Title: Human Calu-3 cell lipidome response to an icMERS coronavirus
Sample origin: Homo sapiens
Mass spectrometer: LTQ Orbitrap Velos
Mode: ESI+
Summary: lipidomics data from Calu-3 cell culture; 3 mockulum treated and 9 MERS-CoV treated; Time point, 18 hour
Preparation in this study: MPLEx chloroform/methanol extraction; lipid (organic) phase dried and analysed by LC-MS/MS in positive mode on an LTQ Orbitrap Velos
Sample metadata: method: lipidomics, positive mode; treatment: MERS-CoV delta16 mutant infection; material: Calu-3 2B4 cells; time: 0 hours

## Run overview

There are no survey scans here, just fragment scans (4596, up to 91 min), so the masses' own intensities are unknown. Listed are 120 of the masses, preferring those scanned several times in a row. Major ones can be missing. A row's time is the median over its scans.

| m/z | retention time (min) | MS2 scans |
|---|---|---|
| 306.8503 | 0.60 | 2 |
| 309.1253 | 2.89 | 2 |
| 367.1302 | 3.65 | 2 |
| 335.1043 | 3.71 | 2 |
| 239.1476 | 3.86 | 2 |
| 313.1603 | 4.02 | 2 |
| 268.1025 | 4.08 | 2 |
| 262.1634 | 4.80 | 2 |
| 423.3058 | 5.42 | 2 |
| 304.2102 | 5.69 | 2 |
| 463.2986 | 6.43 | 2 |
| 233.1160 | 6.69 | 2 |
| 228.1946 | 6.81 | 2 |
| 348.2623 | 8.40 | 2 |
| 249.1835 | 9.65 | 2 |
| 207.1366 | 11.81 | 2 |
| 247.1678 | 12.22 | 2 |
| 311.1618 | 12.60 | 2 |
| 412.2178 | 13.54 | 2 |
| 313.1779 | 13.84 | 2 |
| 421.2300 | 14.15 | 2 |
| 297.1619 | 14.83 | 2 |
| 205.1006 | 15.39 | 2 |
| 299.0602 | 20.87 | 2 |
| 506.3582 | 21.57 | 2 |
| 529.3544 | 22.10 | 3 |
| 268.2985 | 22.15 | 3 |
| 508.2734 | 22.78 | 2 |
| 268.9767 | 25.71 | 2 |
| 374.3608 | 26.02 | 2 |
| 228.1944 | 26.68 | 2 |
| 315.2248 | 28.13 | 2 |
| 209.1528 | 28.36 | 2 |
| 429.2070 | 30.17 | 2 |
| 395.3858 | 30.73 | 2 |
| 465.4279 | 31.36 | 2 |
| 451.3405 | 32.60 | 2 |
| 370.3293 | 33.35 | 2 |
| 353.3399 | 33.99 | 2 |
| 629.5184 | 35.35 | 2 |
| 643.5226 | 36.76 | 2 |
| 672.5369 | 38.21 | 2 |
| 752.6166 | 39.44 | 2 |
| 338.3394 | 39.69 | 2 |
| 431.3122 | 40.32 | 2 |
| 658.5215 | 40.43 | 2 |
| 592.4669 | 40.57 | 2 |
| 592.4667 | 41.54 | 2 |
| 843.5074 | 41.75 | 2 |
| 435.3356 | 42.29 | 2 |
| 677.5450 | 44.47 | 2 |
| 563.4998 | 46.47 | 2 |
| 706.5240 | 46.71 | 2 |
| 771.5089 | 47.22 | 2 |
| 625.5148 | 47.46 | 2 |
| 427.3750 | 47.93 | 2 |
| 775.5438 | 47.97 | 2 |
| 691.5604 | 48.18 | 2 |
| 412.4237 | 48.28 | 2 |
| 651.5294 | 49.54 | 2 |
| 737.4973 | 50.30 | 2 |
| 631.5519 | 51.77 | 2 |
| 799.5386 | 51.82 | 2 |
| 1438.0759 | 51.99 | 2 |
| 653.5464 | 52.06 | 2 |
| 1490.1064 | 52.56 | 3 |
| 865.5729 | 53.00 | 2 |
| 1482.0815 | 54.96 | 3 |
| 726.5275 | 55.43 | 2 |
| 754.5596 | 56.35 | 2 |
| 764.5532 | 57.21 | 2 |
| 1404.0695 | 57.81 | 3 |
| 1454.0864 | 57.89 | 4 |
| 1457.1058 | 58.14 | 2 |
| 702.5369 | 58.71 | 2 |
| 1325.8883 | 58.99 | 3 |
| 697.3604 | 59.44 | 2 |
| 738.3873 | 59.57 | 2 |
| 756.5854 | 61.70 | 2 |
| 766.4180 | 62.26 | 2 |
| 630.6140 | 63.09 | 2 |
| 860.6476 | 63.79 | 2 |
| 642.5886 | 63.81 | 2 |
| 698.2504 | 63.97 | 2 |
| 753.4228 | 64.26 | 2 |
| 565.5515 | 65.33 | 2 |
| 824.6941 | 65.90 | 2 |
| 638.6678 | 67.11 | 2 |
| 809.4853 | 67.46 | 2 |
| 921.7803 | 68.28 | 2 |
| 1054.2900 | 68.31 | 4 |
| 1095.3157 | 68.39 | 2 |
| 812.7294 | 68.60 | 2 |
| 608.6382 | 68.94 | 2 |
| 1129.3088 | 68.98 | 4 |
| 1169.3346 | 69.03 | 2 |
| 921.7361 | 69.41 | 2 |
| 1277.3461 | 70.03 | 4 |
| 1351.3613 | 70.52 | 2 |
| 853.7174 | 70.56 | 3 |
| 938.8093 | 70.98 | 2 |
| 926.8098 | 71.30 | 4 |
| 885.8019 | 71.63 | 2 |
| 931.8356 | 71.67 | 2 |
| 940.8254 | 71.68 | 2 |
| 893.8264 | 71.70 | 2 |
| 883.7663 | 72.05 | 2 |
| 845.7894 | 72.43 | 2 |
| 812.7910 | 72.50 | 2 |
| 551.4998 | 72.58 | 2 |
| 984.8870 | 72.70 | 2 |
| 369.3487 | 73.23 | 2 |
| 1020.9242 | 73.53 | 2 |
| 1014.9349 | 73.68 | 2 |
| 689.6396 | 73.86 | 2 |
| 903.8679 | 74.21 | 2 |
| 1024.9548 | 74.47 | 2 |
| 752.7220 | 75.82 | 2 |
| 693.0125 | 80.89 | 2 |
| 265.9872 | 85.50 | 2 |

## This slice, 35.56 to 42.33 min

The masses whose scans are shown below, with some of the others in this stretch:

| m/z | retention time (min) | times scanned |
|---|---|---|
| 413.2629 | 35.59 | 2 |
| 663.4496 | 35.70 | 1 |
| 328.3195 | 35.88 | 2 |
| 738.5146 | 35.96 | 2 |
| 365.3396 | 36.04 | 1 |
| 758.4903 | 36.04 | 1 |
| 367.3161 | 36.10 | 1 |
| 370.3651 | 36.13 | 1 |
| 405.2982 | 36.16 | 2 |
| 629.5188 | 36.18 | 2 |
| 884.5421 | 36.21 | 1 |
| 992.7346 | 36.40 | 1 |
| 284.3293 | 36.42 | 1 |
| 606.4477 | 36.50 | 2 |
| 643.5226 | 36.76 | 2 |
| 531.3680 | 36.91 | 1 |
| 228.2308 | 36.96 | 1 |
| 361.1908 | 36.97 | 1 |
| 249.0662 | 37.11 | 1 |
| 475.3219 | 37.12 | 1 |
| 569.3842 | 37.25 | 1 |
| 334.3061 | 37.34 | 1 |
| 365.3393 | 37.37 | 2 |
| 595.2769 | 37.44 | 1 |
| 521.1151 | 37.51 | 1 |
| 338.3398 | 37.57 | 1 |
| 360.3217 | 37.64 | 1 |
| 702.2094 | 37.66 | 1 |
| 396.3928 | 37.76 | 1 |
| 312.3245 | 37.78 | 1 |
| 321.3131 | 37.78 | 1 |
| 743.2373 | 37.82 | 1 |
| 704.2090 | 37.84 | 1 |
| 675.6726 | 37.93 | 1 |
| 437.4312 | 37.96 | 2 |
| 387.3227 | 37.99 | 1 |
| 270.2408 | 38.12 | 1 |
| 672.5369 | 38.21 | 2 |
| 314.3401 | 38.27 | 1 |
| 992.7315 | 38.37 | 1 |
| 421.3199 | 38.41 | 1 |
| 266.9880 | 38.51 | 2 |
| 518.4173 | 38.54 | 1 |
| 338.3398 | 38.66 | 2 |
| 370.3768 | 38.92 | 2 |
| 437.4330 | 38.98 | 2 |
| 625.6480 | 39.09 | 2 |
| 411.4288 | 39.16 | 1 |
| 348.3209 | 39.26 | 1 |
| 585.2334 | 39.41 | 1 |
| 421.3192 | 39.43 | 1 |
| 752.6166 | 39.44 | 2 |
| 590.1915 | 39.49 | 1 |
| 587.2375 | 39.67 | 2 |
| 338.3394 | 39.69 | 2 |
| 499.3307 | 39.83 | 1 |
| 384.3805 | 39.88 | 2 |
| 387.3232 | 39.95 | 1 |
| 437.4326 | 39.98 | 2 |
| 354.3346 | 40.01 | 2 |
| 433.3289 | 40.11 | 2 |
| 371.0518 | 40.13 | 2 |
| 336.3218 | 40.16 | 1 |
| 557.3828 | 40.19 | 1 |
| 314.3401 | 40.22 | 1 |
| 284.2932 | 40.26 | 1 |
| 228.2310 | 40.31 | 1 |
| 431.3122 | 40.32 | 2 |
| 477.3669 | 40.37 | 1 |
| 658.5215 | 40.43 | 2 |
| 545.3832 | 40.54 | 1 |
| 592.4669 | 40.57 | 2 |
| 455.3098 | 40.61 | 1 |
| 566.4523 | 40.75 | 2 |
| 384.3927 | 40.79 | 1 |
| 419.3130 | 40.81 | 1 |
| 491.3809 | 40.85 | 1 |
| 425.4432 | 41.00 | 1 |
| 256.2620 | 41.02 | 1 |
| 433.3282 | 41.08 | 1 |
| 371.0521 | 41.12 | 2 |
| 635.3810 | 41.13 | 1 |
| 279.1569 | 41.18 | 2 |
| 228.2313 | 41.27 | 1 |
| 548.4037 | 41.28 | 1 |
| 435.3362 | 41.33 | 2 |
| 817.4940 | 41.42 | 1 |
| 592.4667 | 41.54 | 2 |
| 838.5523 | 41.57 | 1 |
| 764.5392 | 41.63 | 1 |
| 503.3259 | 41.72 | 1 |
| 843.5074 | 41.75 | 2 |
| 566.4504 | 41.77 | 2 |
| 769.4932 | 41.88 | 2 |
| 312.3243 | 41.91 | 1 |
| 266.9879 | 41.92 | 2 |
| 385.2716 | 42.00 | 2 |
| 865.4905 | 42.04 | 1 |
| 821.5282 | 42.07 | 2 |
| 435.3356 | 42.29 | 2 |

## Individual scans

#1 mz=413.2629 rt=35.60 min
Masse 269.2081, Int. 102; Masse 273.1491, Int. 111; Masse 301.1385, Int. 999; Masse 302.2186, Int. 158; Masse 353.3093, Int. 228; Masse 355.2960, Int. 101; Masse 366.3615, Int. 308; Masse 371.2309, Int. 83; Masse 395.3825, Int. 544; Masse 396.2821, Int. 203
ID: Best ion formula, uncertain: C24H38NaO4+.

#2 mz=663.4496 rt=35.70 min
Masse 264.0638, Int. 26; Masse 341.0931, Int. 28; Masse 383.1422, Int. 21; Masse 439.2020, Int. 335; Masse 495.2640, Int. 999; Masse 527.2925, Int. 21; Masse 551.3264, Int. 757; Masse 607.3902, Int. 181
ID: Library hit: Tris(2,4-di-tert-butylphenyl)phosphate; C42H63O4P; [M+H]+; CC(C)(C)c1cc(C(C)(C)C)ccc1OP(=O)(Oc1ccc(C(C)(C)C)cc1C(C)(C)C)Oc1ccc(C(C)(C)C)cc1C(C)(C)C. Belongs to Organic acids and derivatives > Organic phosphoric acids and derivatives.
Fragment ions: 439.2020 C26H32O4P+; 495.2640 C30H40O4P+; 551.3264 C34H48O4P+; 607.3902 C38H56O4P+ (C4H8 lost)

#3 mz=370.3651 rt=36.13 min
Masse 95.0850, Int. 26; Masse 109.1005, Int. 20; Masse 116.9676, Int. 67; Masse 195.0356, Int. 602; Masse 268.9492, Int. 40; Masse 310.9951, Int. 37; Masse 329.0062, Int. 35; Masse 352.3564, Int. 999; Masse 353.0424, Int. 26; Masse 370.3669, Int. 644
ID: Likely formula C23H47NO2 ([M+H]+, ion C23H48NO2+). Confidence 0.96.
Fragment ions: 352.3564 C23H46NO+ (H2O lost); 370.3669 precursor

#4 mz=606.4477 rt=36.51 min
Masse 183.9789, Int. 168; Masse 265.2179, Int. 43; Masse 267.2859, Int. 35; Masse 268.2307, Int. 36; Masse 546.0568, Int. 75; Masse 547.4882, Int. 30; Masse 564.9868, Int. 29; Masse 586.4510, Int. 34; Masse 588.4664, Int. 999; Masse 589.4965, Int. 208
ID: Ion formula C32H65NO7P+; adduct and structure open. This scan alone may not settle the call. Some main peaks are unassigned, so the spectrum may be mixed.

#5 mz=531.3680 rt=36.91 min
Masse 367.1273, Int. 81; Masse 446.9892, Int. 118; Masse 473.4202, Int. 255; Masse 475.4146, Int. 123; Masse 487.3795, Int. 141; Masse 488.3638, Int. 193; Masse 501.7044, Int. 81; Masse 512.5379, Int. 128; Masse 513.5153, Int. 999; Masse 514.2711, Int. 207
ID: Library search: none. No formula scored well. Neutral losses: HNCO to 488.3638, CO2 to 487.3795.

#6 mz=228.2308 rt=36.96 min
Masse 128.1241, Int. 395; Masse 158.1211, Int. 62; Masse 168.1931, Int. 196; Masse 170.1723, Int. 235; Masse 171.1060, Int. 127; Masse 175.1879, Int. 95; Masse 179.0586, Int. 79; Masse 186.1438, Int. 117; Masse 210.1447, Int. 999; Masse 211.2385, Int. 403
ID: Best ion formula, uncertain: C14H30NO+. Some main peaks are unassigned, so the spectrum may be mixed.

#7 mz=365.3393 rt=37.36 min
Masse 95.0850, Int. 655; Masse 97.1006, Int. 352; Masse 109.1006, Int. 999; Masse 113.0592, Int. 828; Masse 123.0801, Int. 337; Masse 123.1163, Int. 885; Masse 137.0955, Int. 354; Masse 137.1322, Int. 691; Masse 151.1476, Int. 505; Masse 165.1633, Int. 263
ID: Ion formula C24H45O2+; adduct and structure open. Confidence 0.96.
Fragment ions: 95.0850 C7H11+; 97.1006 C7H13+; 109.1006 C8H13+; 113.0592 C6H9O2+; 123.0801 C8H11O+; 123.1163 C9H15+; 137.0955 C9H13O+; 137.1322 C10H17+; 151.1476 C11H19+; 165.1633 C12H21+

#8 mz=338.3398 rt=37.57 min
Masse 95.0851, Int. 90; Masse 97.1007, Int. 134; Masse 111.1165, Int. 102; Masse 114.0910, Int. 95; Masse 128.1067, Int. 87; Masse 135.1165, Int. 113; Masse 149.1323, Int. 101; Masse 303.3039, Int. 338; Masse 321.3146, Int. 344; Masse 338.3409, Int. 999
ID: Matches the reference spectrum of FA 22:1 amide: C22H43NO, ion [M+H]+. (fatty acid amide).
Fragment ions: 97.1007 C7H13+; 111.1165 C8H15+; 114.0910 C6H12NO+; 128.1067 C7H14NO+; 135.1165 C10H15+; 149.1323 C11H17+; 303.3039 C22H39+ (H2O + NH3 lost); 321.3146 C22H41O+ (NH3 lost); 338.3409 precursor

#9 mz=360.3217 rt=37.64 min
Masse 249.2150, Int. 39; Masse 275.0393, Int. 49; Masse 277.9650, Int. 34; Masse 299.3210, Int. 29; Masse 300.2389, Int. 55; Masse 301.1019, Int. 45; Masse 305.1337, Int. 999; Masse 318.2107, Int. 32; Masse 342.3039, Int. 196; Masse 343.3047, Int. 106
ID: Comes out with scan 8, and the two masses fit one molecule, C22H43NO, as [M+H]+ there and [M+Na]+ here. That would make the ion C22H43NNaO+.

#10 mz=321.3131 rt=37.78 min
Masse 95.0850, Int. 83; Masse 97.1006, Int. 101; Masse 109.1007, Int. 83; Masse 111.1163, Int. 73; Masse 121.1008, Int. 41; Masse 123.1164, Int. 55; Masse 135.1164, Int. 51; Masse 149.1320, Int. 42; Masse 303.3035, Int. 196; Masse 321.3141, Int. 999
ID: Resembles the [M+H-H2O]+ spectrum of Lactobacillic acid (CCCCCCC1CC1CCCCCCCCCC(=O)O, m/z 279.2682); the precursor differs by +C3H6. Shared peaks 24, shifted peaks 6. Ion formula C22H41O+.
Fragment ions: 95.0850 C7H11+; 97.1006 C7H13+; 109.1007 C8H13+; 111.1163 C8H15+; 121.1008 C9H13+; 123.1164 C9H15+; 135.1164 C10H15+; 149.1320 C11H17+; 303.3035 C22H39+ (H2O lost); 321.3141 precursor

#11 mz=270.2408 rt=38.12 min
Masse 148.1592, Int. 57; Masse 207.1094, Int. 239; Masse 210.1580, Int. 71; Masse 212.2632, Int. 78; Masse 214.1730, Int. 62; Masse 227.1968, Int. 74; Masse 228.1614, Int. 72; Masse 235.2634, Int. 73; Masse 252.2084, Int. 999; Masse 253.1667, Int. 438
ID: Ion formula C16H32NO2+; adduct and structure open. Confidence 0.97.

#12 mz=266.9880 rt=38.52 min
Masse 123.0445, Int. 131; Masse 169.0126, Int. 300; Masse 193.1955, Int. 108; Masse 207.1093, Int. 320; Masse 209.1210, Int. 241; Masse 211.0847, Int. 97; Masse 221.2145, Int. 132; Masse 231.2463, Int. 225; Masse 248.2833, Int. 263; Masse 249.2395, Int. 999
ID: Reads as inorganic or metal-containing ion. This scan alone may not settle the call. Confidence 0.78.

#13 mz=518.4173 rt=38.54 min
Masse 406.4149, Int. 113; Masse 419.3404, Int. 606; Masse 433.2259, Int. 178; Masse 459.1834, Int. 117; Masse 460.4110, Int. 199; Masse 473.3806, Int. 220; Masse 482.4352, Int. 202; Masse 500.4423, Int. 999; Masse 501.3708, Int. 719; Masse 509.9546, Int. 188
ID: Best ion formula, uncertain: C32H56NO4+.

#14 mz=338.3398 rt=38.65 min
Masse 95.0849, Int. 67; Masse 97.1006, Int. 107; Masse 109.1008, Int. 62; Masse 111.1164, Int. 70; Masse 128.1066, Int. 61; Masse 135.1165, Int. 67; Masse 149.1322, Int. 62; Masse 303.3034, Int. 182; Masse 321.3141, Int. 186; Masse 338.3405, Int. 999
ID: FA 22:1 amide, C22H43NO, [M+H]+ (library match). Belongs to fatty acid amide.
Fragment ions: 95.0849 C7H11+; 97.1006 C7H13+; 109.1008 C8H13+; 111.1164 C8H15+; 128.1066 C7H14NO+; 135.1165 C10H15+; 149.1322 C11H17+; 303.3034 C22H39+ (H2O + NH3 lost); 321.3141 C22H41O+ (NH3 lost); 338.3405 precursor

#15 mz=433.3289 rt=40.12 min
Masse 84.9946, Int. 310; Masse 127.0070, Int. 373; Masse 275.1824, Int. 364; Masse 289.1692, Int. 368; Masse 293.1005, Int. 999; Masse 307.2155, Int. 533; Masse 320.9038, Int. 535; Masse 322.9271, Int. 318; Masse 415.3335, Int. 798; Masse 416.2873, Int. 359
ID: Best ion formula, uncertain: C27H45O4+. This scan alone may not settle the call. Some main peaks are unassigned, so the spectrum may be mixed.

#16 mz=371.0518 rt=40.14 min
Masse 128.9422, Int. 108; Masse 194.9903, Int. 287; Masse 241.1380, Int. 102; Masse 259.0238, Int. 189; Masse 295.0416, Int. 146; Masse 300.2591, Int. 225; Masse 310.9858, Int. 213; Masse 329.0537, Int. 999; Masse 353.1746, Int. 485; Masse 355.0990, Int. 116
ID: Reads as metal adduct ion. This scan alone may not settle the call. Confidence 0.76.

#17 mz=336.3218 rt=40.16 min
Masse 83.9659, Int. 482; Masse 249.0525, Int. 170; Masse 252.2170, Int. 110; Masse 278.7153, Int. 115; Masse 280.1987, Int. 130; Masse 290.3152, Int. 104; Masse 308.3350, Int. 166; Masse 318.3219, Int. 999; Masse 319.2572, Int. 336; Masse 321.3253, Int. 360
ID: Best ion formula, uncertain: C20H43NNaO+. This ion alone may not settle the call.

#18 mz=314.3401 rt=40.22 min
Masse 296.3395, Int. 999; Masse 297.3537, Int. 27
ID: Best ion formula, uncertain: C20H44NO+. This scan alone may not settle the call.

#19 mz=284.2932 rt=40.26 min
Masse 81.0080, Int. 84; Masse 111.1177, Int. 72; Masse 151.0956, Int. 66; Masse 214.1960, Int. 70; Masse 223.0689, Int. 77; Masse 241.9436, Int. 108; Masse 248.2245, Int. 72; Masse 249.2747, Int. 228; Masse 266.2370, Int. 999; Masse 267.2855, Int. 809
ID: Best ion formula, uncertain: C18H38NO+. Some main peaks are unassigned, so the spectrum may be mixed.

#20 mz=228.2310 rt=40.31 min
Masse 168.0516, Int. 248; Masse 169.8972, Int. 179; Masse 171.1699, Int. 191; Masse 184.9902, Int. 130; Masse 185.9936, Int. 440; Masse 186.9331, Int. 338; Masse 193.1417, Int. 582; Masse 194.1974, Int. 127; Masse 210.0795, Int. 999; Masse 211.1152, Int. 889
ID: Best ion formula, uncertain: C14H30NO+. This scan alone may not settle the call. Some main peaks are unassigned, so the spectrum may be mixed.

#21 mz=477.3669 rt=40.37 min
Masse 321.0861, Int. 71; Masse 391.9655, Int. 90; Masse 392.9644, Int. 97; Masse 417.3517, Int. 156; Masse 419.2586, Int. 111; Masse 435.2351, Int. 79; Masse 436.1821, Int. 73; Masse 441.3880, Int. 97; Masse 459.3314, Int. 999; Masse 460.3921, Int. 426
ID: Best ion formula, uncertain: C28H49N2O4+. This scan alone may not settle the call. Confidence 0.78.
Fragment ions: 459.3314 C28H45NO4+•

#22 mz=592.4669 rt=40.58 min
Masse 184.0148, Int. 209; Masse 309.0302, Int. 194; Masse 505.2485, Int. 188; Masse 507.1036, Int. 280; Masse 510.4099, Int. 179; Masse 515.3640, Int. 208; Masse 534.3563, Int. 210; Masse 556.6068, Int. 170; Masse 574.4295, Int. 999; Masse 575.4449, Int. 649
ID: Ion formula C32H67NO6P+; adduct and structure open. This scan alone may not settle the call.

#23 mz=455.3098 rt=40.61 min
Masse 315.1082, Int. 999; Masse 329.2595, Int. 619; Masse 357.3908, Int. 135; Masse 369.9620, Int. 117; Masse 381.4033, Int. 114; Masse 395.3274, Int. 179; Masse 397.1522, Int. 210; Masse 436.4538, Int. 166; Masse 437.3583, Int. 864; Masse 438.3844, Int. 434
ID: Best ion formula, uncertain: C27H44NaO4+. This scan alone may not settle the call.

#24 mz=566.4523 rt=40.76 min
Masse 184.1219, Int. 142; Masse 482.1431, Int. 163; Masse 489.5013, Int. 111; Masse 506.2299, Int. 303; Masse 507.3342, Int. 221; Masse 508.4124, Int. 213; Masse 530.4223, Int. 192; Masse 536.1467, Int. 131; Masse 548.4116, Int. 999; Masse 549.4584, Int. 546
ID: Ion formula C30H65NO6P+; adduct and structure open. This scan alone may not settle the call. Some main peaks are unassigned, so the spectrum may be mixed.

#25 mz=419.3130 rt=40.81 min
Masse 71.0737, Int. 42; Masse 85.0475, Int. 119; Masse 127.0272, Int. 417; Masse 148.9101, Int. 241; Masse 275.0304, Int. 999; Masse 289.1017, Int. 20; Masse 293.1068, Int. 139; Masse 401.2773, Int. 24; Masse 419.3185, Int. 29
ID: Best ion formula, uncertain: C26H43O4+. This scan alone may not settle the call. Some main peaks are unassigned, so the spectrum may be mixed.

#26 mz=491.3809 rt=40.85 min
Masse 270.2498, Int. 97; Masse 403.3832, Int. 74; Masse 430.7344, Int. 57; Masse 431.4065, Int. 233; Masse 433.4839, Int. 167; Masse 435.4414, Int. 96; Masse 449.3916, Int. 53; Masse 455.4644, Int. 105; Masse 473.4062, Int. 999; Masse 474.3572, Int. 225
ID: Best ion formula, uncertain: C29H51N2O4+. This scan alone may not settle the call. Some main peaks are unassigned, so the spectrum may be mixed.

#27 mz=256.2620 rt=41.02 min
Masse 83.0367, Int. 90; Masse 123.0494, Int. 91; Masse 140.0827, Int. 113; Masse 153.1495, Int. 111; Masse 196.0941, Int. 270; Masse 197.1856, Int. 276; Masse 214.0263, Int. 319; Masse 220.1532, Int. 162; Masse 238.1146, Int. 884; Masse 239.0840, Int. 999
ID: Best ion formula, uncertain: C16H34NO+. Some main peaks are unassigned, so the spectrum may be mixed.

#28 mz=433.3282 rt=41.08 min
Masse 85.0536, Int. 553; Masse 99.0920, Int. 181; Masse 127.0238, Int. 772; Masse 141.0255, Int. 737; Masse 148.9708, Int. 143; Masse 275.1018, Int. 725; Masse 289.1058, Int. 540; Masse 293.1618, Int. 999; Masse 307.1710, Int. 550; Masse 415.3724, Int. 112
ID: Best ion formula, uncertain: C27H45O4+. This scan alone may not settle the call. Some main peaks are unassigned, so the spectrum may be mixed.

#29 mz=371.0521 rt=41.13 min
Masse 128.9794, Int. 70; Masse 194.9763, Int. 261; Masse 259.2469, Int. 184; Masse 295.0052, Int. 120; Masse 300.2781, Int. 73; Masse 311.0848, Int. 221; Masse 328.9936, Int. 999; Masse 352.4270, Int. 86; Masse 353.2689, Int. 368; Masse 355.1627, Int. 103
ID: Reads as metal adduct ion. This scan alone may not settle the call. Confidence 0.76.

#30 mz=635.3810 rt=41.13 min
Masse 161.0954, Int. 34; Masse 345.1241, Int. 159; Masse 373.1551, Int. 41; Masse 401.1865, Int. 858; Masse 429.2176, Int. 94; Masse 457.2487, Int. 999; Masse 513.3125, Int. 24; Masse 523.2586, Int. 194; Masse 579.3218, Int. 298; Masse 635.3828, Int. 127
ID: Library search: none. Candidate ion formulas, none certain: C39H56O5P+ 0.32. Neutral losses: C4H8 to 579.3218.

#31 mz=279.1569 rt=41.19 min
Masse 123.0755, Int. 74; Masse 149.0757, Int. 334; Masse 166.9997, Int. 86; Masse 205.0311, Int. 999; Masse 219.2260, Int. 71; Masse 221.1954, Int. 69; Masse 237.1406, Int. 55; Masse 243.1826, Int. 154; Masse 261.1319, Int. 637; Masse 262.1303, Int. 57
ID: Ion formula C16H23O4+; adduct and structure open. This scan alone may not settle the call. Some main peaks are unassigned, so the spectrum may be mixed.

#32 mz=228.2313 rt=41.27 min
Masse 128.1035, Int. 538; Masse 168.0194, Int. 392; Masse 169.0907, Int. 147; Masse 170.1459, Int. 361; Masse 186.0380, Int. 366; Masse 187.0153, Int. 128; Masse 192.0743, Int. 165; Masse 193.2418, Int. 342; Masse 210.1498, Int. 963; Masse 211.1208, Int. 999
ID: Best ion formula, uncertain: C14H30NO+. This scan alone may not settle the call. Some main peaks are unassigned, so the spectrum may be mixed.

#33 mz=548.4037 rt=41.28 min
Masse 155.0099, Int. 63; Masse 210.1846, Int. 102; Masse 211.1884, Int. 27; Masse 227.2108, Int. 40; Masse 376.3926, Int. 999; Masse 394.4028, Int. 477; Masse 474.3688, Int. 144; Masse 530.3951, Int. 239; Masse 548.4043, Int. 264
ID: Likely the lipid LPE O-24:2 (C29H58NO6P, [M+H]+). This scan alone may not settle the call. Confidence 0.72.
Fragment ions: 155.0099 C3H8O5P+; 210.1846 C13H24NO+; 376.3926 C26H50N+; 394.4028 C26H52NO+; 474.3688 C26H53NO4P+ (C3H6O2 lost); 530.3951 C29H57NO5P+ (H2O lost); 548.4043 precursor

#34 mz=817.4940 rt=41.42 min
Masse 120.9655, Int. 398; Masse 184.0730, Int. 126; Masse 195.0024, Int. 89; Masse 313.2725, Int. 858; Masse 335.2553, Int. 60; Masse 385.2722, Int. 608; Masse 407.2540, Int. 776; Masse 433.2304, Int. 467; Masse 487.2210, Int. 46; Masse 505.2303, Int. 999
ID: Best ion formula, uncertain: C44H75NaO10P+.
Fragment ions: 195.0024 C3H9NaO6P+; 313.2725 C19H37O3+; 335.2553 C19H36NaO3+; 385.2722 C25H37O3+; 433.2304 C19H39NaO7P+; 487.2210 C25H37NaO6P+; 505.2303 C25H39NaO7P+

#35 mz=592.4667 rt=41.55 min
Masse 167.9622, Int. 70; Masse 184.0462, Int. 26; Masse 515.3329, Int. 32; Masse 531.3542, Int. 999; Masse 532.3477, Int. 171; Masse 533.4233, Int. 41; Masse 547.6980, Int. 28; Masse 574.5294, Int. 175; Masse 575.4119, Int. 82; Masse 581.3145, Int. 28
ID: Ion formula C32H67NO6P+; adduct and structure open. This scan alone may not settle the call. Some main peaks are unassigned, so the spectrum may be mixed.

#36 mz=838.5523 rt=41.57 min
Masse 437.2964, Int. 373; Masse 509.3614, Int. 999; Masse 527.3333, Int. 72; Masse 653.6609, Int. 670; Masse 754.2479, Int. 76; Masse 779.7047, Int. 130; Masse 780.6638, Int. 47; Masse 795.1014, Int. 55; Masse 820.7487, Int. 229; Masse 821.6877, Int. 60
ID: Best ion formula, uncertain: C46H81NO10P+. This scan alone may not settle the call. Confidence 0.83.
Fragment ions: 509.3614 C33H49O4+

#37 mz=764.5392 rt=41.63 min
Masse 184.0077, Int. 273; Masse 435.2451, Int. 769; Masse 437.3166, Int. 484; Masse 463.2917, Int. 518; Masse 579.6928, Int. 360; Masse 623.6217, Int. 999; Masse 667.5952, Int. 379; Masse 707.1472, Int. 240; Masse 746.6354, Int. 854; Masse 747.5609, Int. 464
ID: Best ion formula, uncertain: C40H79NO10P+.

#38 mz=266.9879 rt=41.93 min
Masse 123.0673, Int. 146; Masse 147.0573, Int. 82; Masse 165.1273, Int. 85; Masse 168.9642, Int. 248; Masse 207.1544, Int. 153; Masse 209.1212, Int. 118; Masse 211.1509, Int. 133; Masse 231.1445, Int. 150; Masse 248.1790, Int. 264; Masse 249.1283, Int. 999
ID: Reads as inorganic or metal-containing ion. This scan alone may not settle the call. Confidence 0.78.

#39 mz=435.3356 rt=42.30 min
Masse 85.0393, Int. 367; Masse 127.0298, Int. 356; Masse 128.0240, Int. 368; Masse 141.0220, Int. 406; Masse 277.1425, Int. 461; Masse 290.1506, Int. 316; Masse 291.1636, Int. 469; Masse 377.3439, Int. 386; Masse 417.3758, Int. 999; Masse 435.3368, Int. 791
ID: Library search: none. No formula scored well. By mass alone: 85.0393 C3H5N2O+.

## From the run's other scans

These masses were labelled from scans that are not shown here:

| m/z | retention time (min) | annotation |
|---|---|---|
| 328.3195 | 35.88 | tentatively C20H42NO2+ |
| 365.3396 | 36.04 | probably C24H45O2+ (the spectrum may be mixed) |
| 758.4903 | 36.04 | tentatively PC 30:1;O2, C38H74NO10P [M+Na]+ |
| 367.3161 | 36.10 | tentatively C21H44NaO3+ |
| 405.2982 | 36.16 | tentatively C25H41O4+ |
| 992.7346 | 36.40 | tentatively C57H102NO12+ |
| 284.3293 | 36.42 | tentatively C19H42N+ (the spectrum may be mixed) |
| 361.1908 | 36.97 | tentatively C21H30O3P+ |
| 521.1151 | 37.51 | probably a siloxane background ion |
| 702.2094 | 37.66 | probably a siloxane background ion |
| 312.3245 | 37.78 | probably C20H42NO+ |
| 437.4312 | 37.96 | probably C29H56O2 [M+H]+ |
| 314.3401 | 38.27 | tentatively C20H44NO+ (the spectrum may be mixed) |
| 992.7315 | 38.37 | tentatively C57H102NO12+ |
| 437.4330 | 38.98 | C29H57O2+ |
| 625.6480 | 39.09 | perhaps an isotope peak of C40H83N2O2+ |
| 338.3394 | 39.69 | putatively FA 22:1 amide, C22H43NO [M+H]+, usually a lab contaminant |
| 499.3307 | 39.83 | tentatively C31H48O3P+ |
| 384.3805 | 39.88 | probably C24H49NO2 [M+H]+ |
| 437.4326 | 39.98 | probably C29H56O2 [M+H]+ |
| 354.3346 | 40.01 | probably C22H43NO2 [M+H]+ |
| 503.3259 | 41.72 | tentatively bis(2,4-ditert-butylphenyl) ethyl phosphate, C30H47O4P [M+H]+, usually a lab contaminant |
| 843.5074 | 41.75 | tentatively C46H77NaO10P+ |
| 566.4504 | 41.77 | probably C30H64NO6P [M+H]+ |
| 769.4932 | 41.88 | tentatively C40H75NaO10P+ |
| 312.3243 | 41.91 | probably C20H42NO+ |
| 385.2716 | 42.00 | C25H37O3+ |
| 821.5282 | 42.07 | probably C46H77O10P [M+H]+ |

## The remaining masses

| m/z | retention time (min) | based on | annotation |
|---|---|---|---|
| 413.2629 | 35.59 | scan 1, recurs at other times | tentatively C24H38NaO4+ (perhaps background, or a peak's tail) |
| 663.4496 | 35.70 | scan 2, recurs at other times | putatively Tris(2,4-di-tert-butylphenyl)phosphate, C42H63O4P [M+H]+, usually a lab contaminant (perhaps background, or a peak's tail) |
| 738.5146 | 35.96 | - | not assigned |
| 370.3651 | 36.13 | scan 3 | probably C23H47NO2 [M+H]+ |
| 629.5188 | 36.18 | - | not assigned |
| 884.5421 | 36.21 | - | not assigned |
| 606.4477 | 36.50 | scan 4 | probably C32H65NO7P+ (the spectrum may be mixed) |
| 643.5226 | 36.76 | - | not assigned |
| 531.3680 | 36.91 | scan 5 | not assigned |
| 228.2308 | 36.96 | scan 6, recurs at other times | tentatively C14H30NO+ (the spectrum may be mixed) (perhaps background, or a peak's tail) |
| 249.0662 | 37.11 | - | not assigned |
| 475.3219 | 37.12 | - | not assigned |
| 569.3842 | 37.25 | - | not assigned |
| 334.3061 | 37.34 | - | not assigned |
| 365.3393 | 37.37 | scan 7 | C24H45O2+ |
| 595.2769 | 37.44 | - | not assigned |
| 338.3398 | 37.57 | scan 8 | putatively FA 22:1 amide, C22H43NO [M+H]+, usually a lab contaminant |
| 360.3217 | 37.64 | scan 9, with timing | probably [M+Na]+ of the molecule that gives 338.3398 (putatively FA 22:1 amide), usually a lab contaminant |
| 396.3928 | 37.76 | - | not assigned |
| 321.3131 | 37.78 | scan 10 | C22H41O+ |
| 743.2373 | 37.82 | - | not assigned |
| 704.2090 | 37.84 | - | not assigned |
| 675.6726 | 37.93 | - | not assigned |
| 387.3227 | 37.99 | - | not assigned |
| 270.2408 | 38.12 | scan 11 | C16H32NO2+ |
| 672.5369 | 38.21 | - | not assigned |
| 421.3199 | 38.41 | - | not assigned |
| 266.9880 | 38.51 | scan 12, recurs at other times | probably an inorganic or metal-containing ion (perhaps background, or a peak's tail) |
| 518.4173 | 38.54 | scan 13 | tentatively C32H56NO4+ |
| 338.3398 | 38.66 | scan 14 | putatively FA 22:1 amide, C22H43NO [M+H]+, usually a lab contaminant |
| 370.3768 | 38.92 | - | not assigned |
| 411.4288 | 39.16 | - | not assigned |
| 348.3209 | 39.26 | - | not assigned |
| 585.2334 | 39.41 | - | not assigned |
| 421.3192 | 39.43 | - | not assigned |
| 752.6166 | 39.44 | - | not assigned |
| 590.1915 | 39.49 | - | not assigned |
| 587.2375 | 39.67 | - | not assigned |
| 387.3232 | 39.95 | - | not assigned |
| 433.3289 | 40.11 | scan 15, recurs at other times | tentatively C27H45O4+ (the spectrum may be mixed) (perhaps background, or a peak's tail) |
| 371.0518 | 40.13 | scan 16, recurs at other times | probably a metal adduct ion (perhaps background, or a peak's tail) |
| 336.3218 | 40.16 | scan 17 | tentatively C20H43NNaO+ |
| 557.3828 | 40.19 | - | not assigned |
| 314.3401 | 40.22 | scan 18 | tentatively C20H44NO+ |
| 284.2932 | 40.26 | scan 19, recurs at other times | tentatively C18H38NO+ (the spectrum may be mixed) (perhaps background, or a peak's tail) |
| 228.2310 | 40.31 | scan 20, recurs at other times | tentatively C14H30NO+ (the spectrum may be mixed) (perhaps background, or a peak's tail) |
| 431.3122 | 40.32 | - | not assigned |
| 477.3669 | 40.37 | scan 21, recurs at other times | tentatively C28H49N2O4+ (perhaps background, or a peak's tail) |
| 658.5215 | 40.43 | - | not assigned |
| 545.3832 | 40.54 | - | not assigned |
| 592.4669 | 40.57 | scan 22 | probably C32H67NO6P+ |
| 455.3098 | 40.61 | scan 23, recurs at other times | tentatively C27H44NaO4+ (perhaps background, or a peak's tail) |
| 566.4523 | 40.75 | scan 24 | probably C30H65NO6P+ (the spectrum may be mixed) |
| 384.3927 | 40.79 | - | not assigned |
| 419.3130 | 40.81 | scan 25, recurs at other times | tentatively C26H43O4+ (the spectrum may be mixed) (perhaps background, or a peak's tail) |
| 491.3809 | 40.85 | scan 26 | tentatively C29H51N2O4+ (the spectrum may be mixed) |
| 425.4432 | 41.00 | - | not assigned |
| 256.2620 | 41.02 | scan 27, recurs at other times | tentatively C16H34NO+ (the spectrum may be mixed) (perhaps background, or a peak's tail) |
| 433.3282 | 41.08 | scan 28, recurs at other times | tentatively C27H45O4+ (the spectrum may be mixed) (perhaps background, or a peak's tail) |
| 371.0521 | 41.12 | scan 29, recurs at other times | probably a metal adduct ion (perhaps background, or a peak's tail) |
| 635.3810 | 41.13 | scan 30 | not assigned |
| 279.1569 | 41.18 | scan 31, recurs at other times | probably C16H23O4+ (the spectrum may be mixed) (perhaps background, or a peak's tail) |
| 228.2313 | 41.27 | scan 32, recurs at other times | tentatively C14H30NO+ (the spectrum may be mixed) (perhaps background, or a peak's tail) |
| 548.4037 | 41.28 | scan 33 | likely LPE O-24:2, C29H58NO6P [M+H]+ |
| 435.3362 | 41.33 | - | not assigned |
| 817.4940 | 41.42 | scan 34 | tentatively C44H75NaO10P+ |
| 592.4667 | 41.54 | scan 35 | probably C32H67NO6P+ (the spectrum may be mixed) |
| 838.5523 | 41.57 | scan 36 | tentatively C46H81NO10P+ |
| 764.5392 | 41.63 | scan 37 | tentatively C40H79NO10P+ |
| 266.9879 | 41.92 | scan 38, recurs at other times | probably an inorganic or metal-containing ion (perhaps background, or a peak's tail) |
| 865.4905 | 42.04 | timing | probably [M+2Na-H]+ of the molecule that gives 821.5282 (C46H77O10P) |
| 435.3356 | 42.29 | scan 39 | not assigned |

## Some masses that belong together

- At 37.57 min, 2 masses probably come from one molecule, putatively FA 22:1 amide (C22H43NO), usually a lab contaminant: 338.3398 [M+H]+ and 360.3217 [M+Na]+.
- At 42.07 min, 2 masses probably come from one molecule, C46H77O10P: 821.5282 [M+H]+ and 865.4905 [M+2Na-H]+.